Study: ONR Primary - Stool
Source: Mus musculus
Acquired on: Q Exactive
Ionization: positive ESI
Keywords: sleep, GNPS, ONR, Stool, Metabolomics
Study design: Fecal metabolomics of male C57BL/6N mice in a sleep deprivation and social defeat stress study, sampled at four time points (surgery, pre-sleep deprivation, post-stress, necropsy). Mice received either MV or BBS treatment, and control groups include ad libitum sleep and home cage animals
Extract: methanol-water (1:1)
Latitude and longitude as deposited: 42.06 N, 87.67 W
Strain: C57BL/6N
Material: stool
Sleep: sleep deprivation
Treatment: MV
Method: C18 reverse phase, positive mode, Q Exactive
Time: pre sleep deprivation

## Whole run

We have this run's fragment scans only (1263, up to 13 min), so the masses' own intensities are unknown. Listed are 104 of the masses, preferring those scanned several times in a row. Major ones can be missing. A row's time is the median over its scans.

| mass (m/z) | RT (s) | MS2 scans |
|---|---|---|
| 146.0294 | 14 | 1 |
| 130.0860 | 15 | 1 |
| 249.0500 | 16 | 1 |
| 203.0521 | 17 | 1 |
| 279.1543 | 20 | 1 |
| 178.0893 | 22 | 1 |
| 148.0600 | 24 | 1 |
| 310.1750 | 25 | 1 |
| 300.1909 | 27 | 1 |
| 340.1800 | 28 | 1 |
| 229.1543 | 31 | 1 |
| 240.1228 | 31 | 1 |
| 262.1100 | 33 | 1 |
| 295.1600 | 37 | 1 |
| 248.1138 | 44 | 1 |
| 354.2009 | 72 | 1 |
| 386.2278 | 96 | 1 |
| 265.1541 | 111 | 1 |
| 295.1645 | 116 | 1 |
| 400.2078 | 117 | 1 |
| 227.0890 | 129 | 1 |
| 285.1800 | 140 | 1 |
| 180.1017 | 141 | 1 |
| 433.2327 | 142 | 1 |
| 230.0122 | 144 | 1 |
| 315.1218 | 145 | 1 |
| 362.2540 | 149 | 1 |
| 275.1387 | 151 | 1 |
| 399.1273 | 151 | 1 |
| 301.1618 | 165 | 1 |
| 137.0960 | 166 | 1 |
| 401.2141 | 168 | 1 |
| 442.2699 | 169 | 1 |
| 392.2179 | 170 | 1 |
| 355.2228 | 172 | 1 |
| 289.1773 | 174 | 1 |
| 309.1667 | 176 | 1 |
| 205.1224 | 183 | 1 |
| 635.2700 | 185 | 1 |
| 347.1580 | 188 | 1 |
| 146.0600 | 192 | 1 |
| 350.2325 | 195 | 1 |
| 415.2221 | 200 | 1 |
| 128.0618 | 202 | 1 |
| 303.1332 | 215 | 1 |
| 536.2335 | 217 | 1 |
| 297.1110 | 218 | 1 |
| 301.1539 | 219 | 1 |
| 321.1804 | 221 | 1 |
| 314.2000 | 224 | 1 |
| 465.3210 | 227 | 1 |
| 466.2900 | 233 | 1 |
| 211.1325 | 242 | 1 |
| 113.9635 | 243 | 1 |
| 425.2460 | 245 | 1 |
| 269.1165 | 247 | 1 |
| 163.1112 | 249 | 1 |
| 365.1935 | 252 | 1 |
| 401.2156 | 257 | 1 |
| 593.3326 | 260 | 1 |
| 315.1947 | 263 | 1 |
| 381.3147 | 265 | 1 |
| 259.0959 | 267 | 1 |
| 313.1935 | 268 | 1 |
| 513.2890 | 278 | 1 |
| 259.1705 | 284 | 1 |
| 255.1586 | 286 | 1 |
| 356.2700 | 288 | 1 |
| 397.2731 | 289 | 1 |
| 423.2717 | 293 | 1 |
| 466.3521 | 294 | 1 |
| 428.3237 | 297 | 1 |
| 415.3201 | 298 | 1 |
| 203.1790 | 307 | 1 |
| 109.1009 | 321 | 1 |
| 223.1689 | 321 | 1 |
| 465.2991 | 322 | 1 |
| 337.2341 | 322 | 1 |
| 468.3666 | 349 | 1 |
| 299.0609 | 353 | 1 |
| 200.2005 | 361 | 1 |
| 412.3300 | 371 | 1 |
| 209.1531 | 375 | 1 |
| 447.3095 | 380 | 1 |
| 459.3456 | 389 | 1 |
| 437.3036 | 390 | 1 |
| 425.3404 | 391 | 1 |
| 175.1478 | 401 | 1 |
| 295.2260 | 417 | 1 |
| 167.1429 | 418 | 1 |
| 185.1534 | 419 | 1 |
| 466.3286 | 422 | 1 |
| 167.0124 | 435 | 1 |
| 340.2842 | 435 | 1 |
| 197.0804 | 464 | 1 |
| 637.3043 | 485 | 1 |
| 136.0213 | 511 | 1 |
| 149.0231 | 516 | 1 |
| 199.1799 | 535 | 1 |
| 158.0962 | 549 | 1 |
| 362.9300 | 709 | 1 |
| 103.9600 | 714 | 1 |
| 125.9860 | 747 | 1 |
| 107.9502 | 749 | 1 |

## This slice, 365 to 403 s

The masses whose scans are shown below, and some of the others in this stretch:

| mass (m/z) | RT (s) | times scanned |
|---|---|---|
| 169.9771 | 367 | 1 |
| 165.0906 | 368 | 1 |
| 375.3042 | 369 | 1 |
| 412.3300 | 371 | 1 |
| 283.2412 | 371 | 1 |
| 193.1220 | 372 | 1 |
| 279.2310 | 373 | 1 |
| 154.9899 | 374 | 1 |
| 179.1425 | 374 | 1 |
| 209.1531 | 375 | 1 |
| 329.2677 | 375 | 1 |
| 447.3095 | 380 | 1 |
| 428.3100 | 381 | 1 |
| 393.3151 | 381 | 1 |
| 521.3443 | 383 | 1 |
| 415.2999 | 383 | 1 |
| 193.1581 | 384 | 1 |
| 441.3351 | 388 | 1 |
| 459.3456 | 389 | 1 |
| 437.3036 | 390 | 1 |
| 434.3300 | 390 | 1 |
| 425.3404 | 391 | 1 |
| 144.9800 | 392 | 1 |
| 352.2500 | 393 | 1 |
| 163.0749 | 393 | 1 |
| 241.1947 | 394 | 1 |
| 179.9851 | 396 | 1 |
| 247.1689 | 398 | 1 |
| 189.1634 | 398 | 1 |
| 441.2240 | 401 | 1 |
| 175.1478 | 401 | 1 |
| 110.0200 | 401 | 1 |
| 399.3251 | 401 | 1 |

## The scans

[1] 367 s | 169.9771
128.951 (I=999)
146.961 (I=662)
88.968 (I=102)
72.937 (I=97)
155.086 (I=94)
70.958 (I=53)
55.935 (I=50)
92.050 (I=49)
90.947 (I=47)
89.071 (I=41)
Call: Reads as inorganic or metal-containing ion. Estimated probability 0.80.

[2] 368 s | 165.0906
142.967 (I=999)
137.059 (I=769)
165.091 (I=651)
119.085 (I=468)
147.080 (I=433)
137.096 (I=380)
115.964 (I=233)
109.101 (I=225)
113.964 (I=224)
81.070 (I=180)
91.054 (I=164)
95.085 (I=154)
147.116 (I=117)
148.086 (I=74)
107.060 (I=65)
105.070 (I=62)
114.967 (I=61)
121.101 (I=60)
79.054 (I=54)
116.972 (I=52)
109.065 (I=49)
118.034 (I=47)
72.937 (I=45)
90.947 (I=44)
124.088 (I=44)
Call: Ion C10H13O2+, likely [M+H]+ of C10H12O2; structure open. Estimated probability 0.80.
Chance of each structure for C10H12O2 [M+H]+:
Thymoquinone, CC1=CC(=O)C(C(C)C)=CC1=O: 0.26
3-methyl-6-propan-2-ylcyclohexa-3,5-diene-1,2-dione, CC1=CC=C(C(C)C)C(=O)C1=O: 0.09
2-methyl-6-propan-2-ylcyclohexa-2,5-diene-1,4-dione, CC1=CC(=O)C=C(C(C)C)C1=O: 0.07
2-ethylidene-4-propan-2-ylcyclopent-4-ene-1,3-dione, CC=C1C(=O)C=C(C(C)C)C1=O: 0.05
2,6-dimethyl-2,3-dihydro-1-benzofuran-4-ol, Cc1cc(O)c2c(c1)OC(C)C2: 0.04
not listed: 0.49
Peaks:
79.054 = C6H7+
81.070 = C6H9+
91.054 = C7H7+
95.085 = C7H11+
105.070 = C8H9+
109.065 = C7H9O+
109.101 = C8H13+
119.085 = C9H11+
121.101 = C9H13+
137.059 = C8H9O2+
137.096 = C9H13O+
147.080 = C10H11O+
165.091 = C10H13O2+ (precursor)

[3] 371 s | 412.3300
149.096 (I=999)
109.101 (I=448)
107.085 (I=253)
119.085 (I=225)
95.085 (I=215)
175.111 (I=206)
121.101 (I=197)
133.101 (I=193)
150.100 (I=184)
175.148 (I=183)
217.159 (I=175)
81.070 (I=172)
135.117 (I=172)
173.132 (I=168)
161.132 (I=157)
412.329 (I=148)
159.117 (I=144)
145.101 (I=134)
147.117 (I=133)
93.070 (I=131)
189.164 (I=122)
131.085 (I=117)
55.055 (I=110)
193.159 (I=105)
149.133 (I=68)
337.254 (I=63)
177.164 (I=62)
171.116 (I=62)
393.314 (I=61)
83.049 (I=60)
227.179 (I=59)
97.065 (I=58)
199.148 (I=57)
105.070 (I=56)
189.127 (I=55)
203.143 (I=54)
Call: Small ions: 173.132 C13H17+, 171.116 C13H15+, 161.132 C12H17+, 159.117 C12H15+, 149.133 C11H17+, 149.096 C10H13O+, 147.117 C11H15+, 145.101 C11H13+, 135.117 C10H15+, 133.101 C10H13+, 131.085 C10H11+, 121.101 C9H13+, 119.085 C9H11+, 109.101 C8H13+, 107.085 C8H11+, 105.070 C8H9+, 97.065 C6H9O+, 95.085 C7H11+, 93.070 C7H9+, 83.049 C5H7O+, 81.070 C6H9+, 55.055 C4H7+. No formula scored well. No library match.

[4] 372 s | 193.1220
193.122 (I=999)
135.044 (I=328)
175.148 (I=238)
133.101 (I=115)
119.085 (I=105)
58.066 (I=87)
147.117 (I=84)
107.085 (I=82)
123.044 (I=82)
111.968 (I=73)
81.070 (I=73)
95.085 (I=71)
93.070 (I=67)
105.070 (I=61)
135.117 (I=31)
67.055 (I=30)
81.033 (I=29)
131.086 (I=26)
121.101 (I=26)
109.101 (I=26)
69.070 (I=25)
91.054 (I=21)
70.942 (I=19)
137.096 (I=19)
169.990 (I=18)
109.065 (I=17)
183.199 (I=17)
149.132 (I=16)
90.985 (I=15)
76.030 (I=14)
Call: [M+H-H2O]+ of C12H18O3; a weak lead is Jasmonic acid, CCC=CCC1C(=O)CCC1CC(=O)O or something close to it. Estimated probability 0.62.
Chance of each structure for C12H18O3 [M+H-H2O]+:
Jasmonic acid, CCC=CCC1C(=O)CCC1CC(=O)O: 0.13
not listed: 0.87
Peaks:
67.055 = C5H7+
69.070 = C5H9+
81.033 = C5H5O+
81.070 = C6H9+
91.054 = C7H7+
93.070 = C7H9+
95.085 = C7H11+
105.070 = C8H9+
107.085 = C8H11+
109.065 = C7H9O+
109.101 = C8H13+
119.085 = C9H11+
121.101 = C9H13+
123.044 = C7H7O2+
131.086 = C10H11+
133.101 = C10H13+
135.044 = C8H7O2+
135.117 = C10H15+
137.096 = C9H13O+
147.117 = C11H15+
149.132 = C11H17+
193.122 = C12H17O2+ (precursor)

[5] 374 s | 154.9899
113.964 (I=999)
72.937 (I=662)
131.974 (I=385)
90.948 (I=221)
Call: Reads as inorganic or metal-containing ion. Estimated probability 0.80.

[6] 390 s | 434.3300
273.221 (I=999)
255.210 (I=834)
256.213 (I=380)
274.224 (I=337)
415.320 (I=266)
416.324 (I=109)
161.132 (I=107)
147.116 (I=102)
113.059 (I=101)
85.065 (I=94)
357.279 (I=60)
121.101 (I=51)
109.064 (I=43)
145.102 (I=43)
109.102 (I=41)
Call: Small ions: 161.132 C12H17+, 147.116 C11H15+, 121.101 C9H13+, 113.059 C6H9O2+, 85.065 C5H9O+. No formula scored well. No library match.

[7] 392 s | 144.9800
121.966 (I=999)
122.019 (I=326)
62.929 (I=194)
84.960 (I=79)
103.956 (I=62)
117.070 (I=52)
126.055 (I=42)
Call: Reads as inorganic or metal-containing ion. Estimated probability 0.80.

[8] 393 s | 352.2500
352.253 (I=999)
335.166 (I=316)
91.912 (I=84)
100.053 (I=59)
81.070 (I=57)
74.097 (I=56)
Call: Small ions: 81.070 C6H9+, 74.097 C4H12N+. No formula scored well. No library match.

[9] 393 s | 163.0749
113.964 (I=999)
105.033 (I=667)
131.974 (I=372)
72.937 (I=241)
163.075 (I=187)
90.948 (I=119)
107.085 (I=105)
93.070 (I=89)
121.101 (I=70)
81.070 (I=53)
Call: The ion is C10H11O2+. Some main peaks are unassigned, so the spectrum may be mixed.

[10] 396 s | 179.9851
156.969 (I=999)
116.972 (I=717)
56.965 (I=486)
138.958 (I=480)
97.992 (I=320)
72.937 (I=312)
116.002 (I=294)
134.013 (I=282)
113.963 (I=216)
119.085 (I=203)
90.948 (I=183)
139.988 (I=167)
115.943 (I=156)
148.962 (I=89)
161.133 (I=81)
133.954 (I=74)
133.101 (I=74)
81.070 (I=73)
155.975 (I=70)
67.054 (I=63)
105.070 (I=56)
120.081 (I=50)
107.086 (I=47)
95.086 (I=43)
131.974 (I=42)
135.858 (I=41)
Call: Likely iron adduct ion: FeC5H6N3O+. Estimated probability 0.94.

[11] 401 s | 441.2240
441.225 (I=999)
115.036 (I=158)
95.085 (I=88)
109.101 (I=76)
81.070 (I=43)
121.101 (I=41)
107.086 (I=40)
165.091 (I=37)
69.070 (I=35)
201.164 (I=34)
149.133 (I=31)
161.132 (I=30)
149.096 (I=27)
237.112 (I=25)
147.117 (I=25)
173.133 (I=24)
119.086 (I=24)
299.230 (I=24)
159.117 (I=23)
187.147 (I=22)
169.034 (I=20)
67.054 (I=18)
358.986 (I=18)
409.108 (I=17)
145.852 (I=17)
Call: Best ion formula, uncertain: C24H34NaO6+. Estimated probability 0.53.
Peaks:
67.054 = C5H7+
69.070 = C5H9+
81.070 = C6H9+
95.085 = C7H11+
107.086 = C8H11+
109.101 = C8H13+
115.036 = C3H8NaO3+
119.086 = C9H11+
121.101 = C9H13+
147.117 = C11H15+
149.096 = C10H13O+
149.133 = C11H17+
159.117 = C12H15+
161.132 = C12H17+
165.091 = C10H13O2+
173.133 = C13H17+
187.147 = C14H19+
201.164 = C15H21+
237.112 = C13H17O4+
441.225 = C24H34NaO6+ (precursor)

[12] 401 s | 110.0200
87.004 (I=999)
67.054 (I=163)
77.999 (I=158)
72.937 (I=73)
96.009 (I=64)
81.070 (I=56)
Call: No formula scored well. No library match.

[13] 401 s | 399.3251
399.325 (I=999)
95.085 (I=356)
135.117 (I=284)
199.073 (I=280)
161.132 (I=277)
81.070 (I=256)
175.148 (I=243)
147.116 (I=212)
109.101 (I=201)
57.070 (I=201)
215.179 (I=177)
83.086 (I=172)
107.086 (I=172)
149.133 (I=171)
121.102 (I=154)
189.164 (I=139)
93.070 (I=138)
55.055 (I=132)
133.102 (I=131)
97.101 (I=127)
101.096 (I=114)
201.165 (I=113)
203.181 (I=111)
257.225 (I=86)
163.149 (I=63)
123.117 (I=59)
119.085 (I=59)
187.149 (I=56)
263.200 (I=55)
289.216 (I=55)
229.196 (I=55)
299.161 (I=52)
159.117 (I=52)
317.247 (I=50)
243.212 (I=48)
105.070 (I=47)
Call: Ion C27H43O2+, likely [M+H-2H2O]+ of C27H46O4; structure open. Estimated probability 0.73.
Chance of each structure:
3beta,7beta-Dihydroxy-5beta-cholestan-26-oic acid, CC(CCCC(C)C1CCC2C3C(O)CC4CC(O)CCC4(C)C3CCC12C)C(=O)O as [M+H-2H2O]+: 0.10
3-hydroxy-5-cholestenoic acid, CC(CCCC(C)C1CCC2C3CC=C4CC(O)CCC4(C)C3CCC12C)C(=O)O as [M+H-H2O]+: 0.10
not listed: 0.80
Peaks:
55.055 = C4H7+
57.070 = C4H9+
81.070 = C6H9+
83.086 = C6H11+
93.070 = C7H9+
95.085 = C7H11+
97.101 = C7H13+
101.096 = C6H13O+
105.070 = C8H9+
107.086 = C8H11+
109.101 = C8H13+
119.085 = C9H11+
121.102 = C9H13+
123.117 = C9H15+
133.102 = C10H13+
135.117 = C10H15+
147.116 = C11H15+
149.133 = C11H17+
159.117 = C12H15+
161.132 = C12H17+
163.149 = C12H19+
175.148 = C13H19+
187.149 = C14H19+
189.164 = C14H21+
215.179 = C16H23+
257.225 = C19H29+
263.200 = C17H27O2+
289.216 = C19H29O2+
317.247 = C21H33O2+
399.325 = C27H43O2+ (precursor)

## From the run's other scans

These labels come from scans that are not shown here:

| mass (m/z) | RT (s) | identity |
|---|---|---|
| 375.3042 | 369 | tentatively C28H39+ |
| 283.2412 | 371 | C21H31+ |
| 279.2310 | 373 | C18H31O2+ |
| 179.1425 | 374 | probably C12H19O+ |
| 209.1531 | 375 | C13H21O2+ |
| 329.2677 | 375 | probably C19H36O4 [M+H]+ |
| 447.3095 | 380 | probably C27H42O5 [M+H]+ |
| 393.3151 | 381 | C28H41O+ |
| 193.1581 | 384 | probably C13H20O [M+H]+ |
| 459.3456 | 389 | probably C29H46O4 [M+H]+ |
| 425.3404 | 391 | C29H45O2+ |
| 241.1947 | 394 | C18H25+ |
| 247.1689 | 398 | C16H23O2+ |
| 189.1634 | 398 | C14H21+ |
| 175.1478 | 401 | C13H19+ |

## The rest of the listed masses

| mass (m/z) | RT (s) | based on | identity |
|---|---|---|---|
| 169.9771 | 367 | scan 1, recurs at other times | probably an inorganic or metal-containing ion (perhaps background, or a peak's tail) |
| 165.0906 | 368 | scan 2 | probably C10H12O2 [M+H]+ |
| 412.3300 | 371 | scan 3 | unknown |
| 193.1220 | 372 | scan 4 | tentatively Jasmonic acid or an isomer, C12H18O3 [M+H-H2O]+ |
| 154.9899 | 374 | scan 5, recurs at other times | probably an inorganic or metal-containing ion (perhaps background, or a peak's tail) |
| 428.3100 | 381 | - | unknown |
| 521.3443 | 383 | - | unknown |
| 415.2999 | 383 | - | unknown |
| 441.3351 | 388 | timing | probably [M+H-H2O]+ of the molecule that gives 459.3456 (C29H46O4) |
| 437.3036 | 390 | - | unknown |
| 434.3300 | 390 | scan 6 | unknown |
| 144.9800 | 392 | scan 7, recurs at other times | probably an inorganic or metal-containing ion (perhaps background, or a peak's tail) |
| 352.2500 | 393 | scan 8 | unknown |
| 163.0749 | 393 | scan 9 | probably C10H11O2+ (the spectrum may be mixed) |
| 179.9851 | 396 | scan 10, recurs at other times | probably an iron adduct ion (perhaps background, or a peak's tail) |
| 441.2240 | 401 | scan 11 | tentatively C24H34NaO6+ |
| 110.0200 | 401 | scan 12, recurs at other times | unknown (perhaps background, or a peak's tail) |
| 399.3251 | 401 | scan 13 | probably C27H46O4 [M+H-2H2O]+ |

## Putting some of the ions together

- At 389 s, 2 masses probably come from one molecule, C29H46O4: 459.3456 [M+H]+ and 441.3351 [M+H-H2O]+.